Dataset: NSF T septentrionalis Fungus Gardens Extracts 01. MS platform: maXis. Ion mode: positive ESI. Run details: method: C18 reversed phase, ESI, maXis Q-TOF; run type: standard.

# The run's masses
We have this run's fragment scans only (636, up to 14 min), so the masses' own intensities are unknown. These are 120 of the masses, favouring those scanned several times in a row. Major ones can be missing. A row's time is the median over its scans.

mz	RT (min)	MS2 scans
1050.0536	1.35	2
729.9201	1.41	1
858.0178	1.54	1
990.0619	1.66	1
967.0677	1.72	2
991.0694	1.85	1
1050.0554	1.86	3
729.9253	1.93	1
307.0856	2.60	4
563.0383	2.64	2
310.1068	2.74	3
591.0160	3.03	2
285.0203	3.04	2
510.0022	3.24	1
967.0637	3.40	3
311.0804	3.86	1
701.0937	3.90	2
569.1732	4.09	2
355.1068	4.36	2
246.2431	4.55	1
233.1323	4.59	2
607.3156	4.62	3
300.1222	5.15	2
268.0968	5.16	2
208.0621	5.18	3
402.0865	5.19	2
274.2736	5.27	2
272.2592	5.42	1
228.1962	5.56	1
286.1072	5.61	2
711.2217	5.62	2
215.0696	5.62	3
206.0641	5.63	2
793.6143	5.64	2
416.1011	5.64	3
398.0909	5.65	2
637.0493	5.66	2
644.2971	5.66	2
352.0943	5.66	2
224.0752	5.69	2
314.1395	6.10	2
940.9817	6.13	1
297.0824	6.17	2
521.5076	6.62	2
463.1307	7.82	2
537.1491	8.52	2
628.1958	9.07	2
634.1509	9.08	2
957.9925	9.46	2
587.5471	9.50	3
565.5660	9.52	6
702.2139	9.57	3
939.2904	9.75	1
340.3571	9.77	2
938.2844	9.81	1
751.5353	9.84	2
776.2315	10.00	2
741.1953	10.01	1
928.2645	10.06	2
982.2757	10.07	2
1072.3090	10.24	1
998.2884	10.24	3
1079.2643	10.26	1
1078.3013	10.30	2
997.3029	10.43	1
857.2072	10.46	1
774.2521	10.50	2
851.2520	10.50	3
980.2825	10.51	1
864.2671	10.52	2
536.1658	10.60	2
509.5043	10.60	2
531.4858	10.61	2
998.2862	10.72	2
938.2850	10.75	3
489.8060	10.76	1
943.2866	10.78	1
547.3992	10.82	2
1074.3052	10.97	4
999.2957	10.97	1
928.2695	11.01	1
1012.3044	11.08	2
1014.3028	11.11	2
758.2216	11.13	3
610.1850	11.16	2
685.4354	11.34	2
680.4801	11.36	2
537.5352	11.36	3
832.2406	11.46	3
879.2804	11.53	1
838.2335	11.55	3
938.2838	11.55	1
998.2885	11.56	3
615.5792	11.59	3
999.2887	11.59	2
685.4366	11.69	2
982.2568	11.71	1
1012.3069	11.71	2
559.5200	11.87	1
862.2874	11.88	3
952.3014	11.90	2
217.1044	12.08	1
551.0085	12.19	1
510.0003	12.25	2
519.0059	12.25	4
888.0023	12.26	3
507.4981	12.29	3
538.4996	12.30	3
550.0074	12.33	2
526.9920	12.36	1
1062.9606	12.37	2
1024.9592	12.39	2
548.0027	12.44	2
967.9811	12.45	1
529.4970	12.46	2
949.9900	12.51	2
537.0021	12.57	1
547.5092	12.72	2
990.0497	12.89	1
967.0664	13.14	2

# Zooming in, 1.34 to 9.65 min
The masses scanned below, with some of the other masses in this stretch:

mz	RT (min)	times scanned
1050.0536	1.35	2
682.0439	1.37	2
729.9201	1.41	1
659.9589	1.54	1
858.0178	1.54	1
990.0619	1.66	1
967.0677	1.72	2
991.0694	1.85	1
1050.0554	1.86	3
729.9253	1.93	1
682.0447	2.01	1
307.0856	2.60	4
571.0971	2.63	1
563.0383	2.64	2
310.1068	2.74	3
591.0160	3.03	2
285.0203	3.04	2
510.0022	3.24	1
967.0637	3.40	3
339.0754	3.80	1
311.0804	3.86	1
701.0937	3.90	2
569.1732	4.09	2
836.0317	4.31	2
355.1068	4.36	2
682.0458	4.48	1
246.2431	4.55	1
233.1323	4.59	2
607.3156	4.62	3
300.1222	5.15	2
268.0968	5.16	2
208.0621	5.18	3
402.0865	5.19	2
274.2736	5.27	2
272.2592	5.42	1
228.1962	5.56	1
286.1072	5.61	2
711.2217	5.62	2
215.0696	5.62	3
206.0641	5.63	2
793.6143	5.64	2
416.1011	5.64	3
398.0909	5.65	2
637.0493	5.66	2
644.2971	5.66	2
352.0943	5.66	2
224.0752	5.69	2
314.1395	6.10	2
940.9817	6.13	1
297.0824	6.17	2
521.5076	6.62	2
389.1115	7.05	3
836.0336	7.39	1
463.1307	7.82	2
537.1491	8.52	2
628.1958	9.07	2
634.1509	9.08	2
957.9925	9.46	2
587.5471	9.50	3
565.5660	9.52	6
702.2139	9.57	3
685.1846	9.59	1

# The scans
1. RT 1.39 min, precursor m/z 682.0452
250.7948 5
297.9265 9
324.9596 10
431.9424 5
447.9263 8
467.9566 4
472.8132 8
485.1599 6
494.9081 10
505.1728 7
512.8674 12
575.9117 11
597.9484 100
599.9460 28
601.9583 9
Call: Reads as inorganic or metal-containing ion.

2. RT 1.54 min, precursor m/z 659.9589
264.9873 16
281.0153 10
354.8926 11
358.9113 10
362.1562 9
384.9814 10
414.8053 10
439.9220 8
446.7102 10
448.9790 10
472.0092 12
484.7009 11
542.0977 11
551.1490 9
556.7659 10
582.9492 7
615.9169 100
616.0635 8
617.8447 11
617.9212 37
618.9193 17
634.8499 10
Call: Reads as inorganic or metal-containing ion.

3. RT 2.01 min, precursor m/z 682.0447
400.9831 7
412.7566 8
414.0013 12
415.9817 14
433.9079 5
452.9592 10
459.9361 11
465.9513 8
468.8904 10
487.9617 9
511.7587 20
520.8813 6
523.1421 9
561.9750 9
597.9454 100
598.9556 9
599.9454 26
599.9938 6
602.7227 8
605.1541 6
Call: Reads as inorganic or metal-containing ion.

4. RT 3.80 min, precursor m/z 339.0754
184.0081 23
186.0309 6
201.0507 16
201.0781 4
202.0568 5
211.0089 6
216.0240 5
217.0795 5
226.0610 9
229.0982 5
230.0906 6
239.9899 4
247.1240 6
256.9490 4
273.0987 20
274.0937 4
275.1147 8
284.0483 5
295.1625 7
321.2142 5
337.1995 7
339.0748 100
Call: Ranked ion formulas (unconfirmed): C13H15N4O5S+ 0.23.

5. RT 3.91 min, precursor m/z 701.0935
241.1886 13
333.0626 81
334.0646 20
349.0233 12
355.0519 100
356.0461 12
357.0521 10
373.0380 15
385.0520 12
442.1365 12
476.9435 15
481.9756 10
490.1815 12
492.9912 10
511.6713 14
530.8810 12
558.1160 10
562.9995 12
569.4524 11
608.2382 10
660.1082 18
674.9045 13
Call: Not annotated.

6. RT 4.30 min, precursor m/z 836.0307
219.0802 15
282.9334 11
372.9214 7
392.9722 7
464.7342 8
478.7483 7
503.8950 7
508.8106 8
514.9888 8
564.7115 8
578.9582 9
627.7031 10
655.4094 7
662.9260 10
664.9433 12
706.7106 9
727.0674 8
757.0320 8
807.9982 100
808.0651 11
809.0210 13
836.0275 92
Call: Mass differences fit HCN to 809.0210, C2H4 to 807.9982.

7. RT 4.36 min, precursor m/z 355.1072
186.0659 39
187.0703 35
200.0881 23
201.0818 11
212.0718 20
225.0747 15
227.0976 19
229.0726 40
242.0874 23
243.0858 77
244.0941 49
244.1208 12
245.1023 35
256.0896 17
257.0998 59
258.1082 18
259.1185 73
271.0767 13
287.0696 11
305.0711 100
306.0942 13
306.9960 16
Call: C14H19N4O5S+; most likely C14H18N4O5S as [M+H]+. No structure assigned. This scan alone may not settle the call.
Peak formulas, by exact mass:
186.0659: C10H8N3O+
187.0703: C7H11N2O4+
225.0747: C11H13O5+
227.0976: C11H17NO2S+•
243.0858: C9H13N3O5+•
244.0941: C12H12N4O2+•
245.1023: C12H13N4O2+
257.0998: C10H15N3O5+•
258.1082: C10H16N3O5+ loss of C4H3NS
259.1185: C13H15N4O2+ loss of CH4O3S
287.0696: C11H15N2O5S+ loss of C3H4N2
305.0711: C13H13N4O3S+
306.0942: C13H14N4O5+•

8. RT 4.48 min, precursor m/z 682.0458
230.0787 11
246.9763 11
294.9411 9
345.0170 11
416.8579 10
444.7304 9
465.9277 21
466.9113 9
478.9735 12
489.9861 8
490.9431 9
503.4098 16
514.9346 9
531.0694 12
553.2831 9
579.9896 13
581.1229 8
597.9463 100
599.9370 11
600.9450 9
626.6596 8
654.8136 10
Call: Reads as inorganic or metal-containing ion.

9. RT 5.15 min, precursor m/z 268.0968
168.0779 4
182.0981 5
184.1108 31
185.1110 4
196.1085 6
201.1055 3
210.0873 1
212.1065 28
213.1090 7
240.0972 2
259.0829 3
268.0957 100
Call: Best ion formula, uncertain: C16H14NO3+. Another ion of the same compound would help confirm this.

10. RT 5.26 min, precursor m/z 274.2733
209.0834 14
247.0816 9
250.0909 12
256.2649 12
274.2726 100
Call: Best ion formula, uncertain: C16H36NO2+.

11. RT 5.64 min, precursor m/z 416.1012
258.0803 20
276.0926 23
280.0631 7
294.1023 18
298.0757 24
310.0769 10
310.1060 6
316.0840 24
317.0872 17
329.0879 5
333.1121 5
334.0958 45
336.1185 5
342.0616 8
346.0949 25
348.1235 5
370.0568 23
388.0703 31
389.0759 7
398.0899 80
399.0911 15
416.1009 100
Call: Mass differences fit H2O to 398.0899, C2H4 to 388.0703.

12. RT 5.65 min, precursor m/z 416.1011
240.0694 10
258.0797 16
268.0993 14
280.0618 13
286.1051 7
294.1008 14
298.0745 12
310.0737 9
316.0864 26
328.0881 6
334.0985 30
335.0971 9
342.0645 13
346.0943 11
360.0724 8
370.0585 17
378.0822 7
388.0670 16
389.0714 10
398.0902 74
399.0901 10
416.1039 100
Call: Mass differences fit H2O to 398.0902, C2H6O to 370.0585, C6H8O6 to 240.0694.

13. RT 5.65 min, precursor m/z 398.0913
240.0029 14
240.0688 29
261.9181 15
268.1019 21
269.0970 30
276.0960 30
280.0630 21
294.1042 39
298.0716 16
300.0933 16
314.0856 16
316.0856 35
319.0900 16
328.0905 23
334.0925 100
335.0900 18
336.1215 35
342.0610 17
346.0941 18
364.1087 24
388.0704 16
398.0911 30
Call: No annotation.

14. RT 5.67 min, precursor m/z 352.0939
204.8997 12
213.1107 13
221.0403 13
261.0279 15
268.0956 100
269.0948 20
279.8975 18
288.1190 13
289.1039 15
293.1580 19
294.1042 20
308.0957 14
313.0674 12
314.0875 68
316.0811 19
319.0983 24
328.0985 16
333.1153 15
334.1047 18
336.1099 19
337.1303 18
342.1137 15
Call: Best ion formula, uncertain: C18H19KNO4+. This scan alone may not settle the call. Much of the strong signal is not assigned to this ion.

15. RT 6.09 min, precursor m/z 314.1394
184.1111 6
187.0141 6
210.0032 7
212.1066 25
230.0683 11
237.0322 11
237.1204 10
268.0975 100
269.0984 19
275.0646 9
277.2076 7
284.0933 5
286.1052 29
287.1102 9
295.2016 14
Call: [M+H]+ of C18H19NO4, probably Coumarin 314, CCOC(=O)c1cc2cc3c4c(c2oc1=O)CCCN4CCC3. This scan alone may not settle the call.
Candidates for C18H19NO4 [M+H]+, with the chance of each:
Coumarin 314, CCOC(=O)c1cc2cc3c4c(c2oc1=O)CCCN4CCC3 0.86
something else 0.14
Peak formulas, by exact mass:
184.1111: C13H14N+
212.1066: C14H14NO+
268.0975: C16H14NO3+ loss of C2H6O

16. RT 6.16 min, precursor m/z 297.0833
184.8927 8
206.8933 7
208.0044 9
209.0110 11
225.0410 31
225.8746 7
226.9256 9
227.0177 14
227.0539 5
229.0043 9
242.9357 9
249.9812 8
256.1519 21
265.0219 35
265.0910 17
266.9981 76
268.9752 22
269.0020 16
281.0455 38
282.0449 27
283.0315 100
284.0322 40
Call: Reads as siloxane background ion.

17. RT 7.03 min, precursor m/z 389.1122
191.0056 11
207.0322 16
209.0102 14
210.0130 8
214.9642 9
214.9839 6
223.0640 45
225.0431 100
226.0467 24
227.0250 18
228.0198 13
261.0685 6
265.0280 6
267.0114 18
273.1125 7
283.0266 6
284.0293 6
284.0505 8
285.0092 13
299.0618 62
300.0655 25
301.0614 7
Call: Reads as siloxane background ion.

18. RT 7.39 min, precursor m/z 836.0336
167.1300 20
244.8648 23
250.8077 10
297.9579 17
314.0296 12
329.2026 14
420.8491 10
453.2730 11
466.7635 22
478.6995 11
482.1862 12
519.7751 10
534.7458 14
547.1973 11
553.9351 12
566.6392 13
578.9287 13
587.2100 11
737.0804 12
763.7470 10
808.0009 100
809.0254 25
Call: Mass differences fit HCN to 809.0254, C2H4 to 808.0009.

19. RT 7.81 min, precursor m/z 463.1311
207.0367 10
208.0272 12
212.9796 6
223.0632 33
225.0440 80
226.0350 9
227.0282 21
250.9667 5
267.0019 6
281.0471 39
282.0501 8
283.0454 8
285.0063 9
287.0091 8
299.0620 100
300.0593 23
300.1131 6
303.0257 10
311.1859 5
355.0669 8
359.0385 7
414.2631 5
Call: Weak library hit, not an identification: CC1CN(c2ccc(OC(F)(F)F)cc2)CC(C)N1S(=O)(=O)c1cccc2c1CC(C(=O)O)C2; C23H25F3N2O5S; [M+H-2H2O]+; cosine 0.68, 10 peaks.

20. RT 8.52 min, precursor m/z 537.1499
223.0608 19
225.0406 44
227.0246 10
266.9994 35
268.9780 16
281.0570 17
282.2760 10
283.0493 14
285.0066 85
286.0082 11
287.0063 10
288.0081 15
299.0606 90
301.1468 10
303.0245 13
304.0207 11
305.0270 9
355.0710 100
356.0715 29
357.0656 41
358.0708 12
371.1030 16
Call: Reads as siloxane background ion.

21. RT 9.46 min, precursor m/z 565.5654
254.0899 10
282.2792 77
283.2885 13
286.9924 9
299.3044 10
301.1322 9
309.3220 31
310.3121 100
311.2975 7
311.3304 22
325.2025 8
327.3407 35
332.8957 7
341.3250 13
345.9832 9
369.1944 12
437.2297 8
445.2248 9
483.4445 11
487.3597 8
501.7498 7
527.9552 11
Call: Best ion formula, uncertain: C36H73N2O2+.

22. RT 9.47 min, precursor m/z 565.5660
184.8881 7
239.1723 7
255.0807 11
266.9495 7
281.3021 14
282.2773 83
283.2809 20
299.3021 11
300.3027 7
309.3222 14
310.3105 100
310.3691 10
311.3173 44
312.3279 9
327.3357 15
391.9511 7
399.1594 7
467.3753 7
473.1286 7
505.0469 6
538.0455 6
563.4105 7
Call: Composition C36H73N2O2+; not identified further. This scan alone may not settle the call.

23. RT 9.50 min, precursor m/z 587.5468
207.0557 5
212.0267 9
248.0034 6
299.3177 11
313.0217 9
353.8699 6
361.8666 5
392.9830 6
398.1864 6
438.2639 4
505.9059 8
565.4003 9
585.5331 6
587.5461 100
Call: Composition C36H72N2NaO2+; not identified further. Another ion of the same compound would help confirm this.

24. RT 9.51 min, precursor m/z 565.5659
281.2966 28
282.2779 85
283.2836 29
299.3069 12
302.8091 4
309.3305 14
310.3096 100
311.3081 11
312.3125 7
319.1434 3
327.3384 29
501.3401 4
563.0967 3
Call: Likely N-[2-(hexadecanoylamino)ethyl]octadecanamide, CCCCCCCCCCCCCCCCCC(=O)NCCNC(=O)CCCCCCCCCCCCCCC or a close isomer (C36H72N2O2, [M+H]+). Likely class: Fatty Acyls. This scan alone may not settle the call.
Peak formulas, by exact mass:
282.2779: C18H36NO+
299.3069: C18H39N2O+
310.3096: C20H40NO+

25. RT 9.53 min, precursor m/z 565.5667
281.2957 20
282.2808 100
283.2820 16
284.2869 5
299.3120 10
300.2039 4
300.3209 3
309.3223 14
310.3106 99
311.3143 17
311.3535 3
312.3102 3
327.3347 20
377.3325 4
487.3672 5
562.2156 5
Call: Composition C36H73N2O2+; not identified further. This scan alone may not settle the call.

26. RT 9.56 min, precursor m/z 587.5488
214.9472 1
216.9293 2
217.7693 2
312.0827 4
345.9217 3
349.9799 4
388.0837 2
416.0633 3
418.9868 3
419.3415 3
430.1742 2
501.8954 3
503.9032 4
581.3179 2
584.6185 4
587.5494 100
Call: Comes out with scan 24, and the two masses fit one molecule, C36H72N2O2, as [M+H]+ there and [M+Na]+ here. That would make the ion C36H72N2NaO2+.

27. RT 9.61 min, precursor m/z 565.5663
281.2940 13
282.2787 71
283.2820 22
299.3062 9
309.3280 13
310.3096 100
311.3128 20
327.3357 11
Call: Likely N-[2-(hexadecanoylamino)ethyl]octadecanamide, CCCCCCCCCCCCCCCCCC(=O)NCCNC(=O)CCCCCCCCCCCCCCC or a close isomer (C36H72N2O2, [M+H]+). Likely class: Fatty Acyls.
Peak formulas, by exact mass:
281.2940: C18H37N2+
282.2787: C18H36NO+
299.3062: C18H39N2O+
310.3096: C20H40NO+
327.3357: C20H43N2O+

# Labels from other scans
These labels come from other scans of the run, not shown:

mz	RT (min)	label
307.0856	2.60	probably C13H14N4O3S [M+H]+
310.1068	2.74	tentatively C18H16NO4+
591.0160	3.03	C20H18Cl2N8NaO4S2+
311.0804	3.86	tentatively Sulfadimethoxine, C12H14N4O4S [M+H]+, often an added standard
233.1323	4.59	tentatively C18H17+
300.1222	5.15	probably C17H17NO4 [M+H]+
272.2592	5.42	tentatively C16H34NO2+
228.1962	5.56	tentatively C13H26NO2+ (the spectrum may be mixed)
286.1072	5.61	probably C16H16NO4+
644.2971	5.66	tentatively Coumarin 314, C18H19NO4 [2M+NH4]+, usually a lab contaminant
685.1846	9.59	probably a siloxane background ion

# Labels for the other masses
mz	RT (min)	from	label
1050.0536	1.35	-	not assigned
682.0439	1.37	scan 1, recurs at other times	probably an inorganic or metal-containing ion (perhaps background, or a peak's tail)
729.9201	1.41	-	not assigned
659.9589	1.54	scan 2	probably an inorganic or metal-containing ion
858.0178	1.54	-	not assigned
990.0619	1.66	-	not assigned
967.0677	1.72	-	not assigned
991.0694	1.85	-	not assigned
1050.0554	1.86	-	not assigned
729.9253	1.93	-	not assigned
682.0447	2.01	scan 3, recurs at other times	probably an inorganic or metal-containing ion (perhaps background, or a peak's tail)
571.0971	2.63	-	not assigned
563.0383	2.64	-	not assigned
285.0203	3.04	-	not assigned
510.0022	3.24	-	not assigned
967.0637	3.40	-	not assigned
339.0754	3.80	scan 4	not assigned
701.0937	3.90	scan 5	not assigned
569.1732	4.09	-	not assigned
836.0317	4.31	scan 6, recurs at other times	not assigned (perhaps background, or a peak's tail)
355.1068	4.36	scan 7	probably C14H18N4O5S [M+H]+
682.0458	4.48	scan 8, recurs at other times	probably an inorganic or metal-containing ion (perhaps background, or a peak's tail)
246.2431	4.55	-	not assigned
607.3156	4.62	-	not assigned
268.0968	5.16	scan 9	tentatively C16H14NO3+
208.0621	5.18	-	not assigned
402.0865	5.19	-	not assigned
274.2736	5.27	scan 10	tentatively C16H36NO2+
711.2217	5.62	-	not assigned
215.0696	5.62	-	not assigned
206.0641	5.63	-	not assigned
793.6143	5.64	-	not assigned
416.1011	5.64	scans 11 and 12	not assigned
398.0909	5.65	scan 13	not assigned
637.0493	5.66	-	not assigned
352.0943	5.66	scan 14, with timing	probably [M+K]+ of the molecule that gives 644.2971 (tentatively Coumarin 314), usually a lab contaminant
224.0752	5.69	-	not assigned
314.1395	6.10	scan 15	likely Coumarin 314, C18H19NO4 [M+H]+, usually a lab contaminant
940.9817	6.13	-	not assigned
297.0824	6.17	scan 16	probably a siloxane background ion
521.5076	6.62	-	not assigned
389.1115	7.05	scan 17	probably a siloxane background ion
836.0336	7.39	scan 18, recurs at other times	not assigned (perhaps background, or a peak's tail)
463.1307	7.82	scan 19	not assigned
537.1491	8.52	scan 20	probably a siloxane background ion
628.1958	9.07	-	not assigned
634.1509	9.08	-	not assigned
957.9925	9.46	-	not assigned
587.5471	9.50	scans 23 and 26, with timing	probably [M+Na]+ of the molecule that gives 565.5660 (likely N-[2-(hexadecanoylamino)ethyl]octadecanamide or an isomer), usually a lab contaminant
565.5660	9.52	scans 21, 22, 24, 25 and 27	likely N-[2-(hexadecanoylamino)ethyl]octadecanamide or an isomer, C36H72N2O2 [M+H]+, usually a lab contaminant
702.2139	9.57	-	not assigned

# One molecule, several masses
- At 5.66 min, 2 masses probably come from one molecule, tentatively Coumarin 314 (C18H19NO4), usually a lab contaminant: 644.2971 [2M+NH4]+ and 352.0943 [M+K]+.
- At 9.52 min, 2 masses probably come from one molecule, likely N-[2-(hexadecanoylamino)ethyl]octadecanamide or an isomer (C36H72N2O2), usually a lab contaminant: 565.5660 [M+H]+ and 587.5471 [M+Na]+.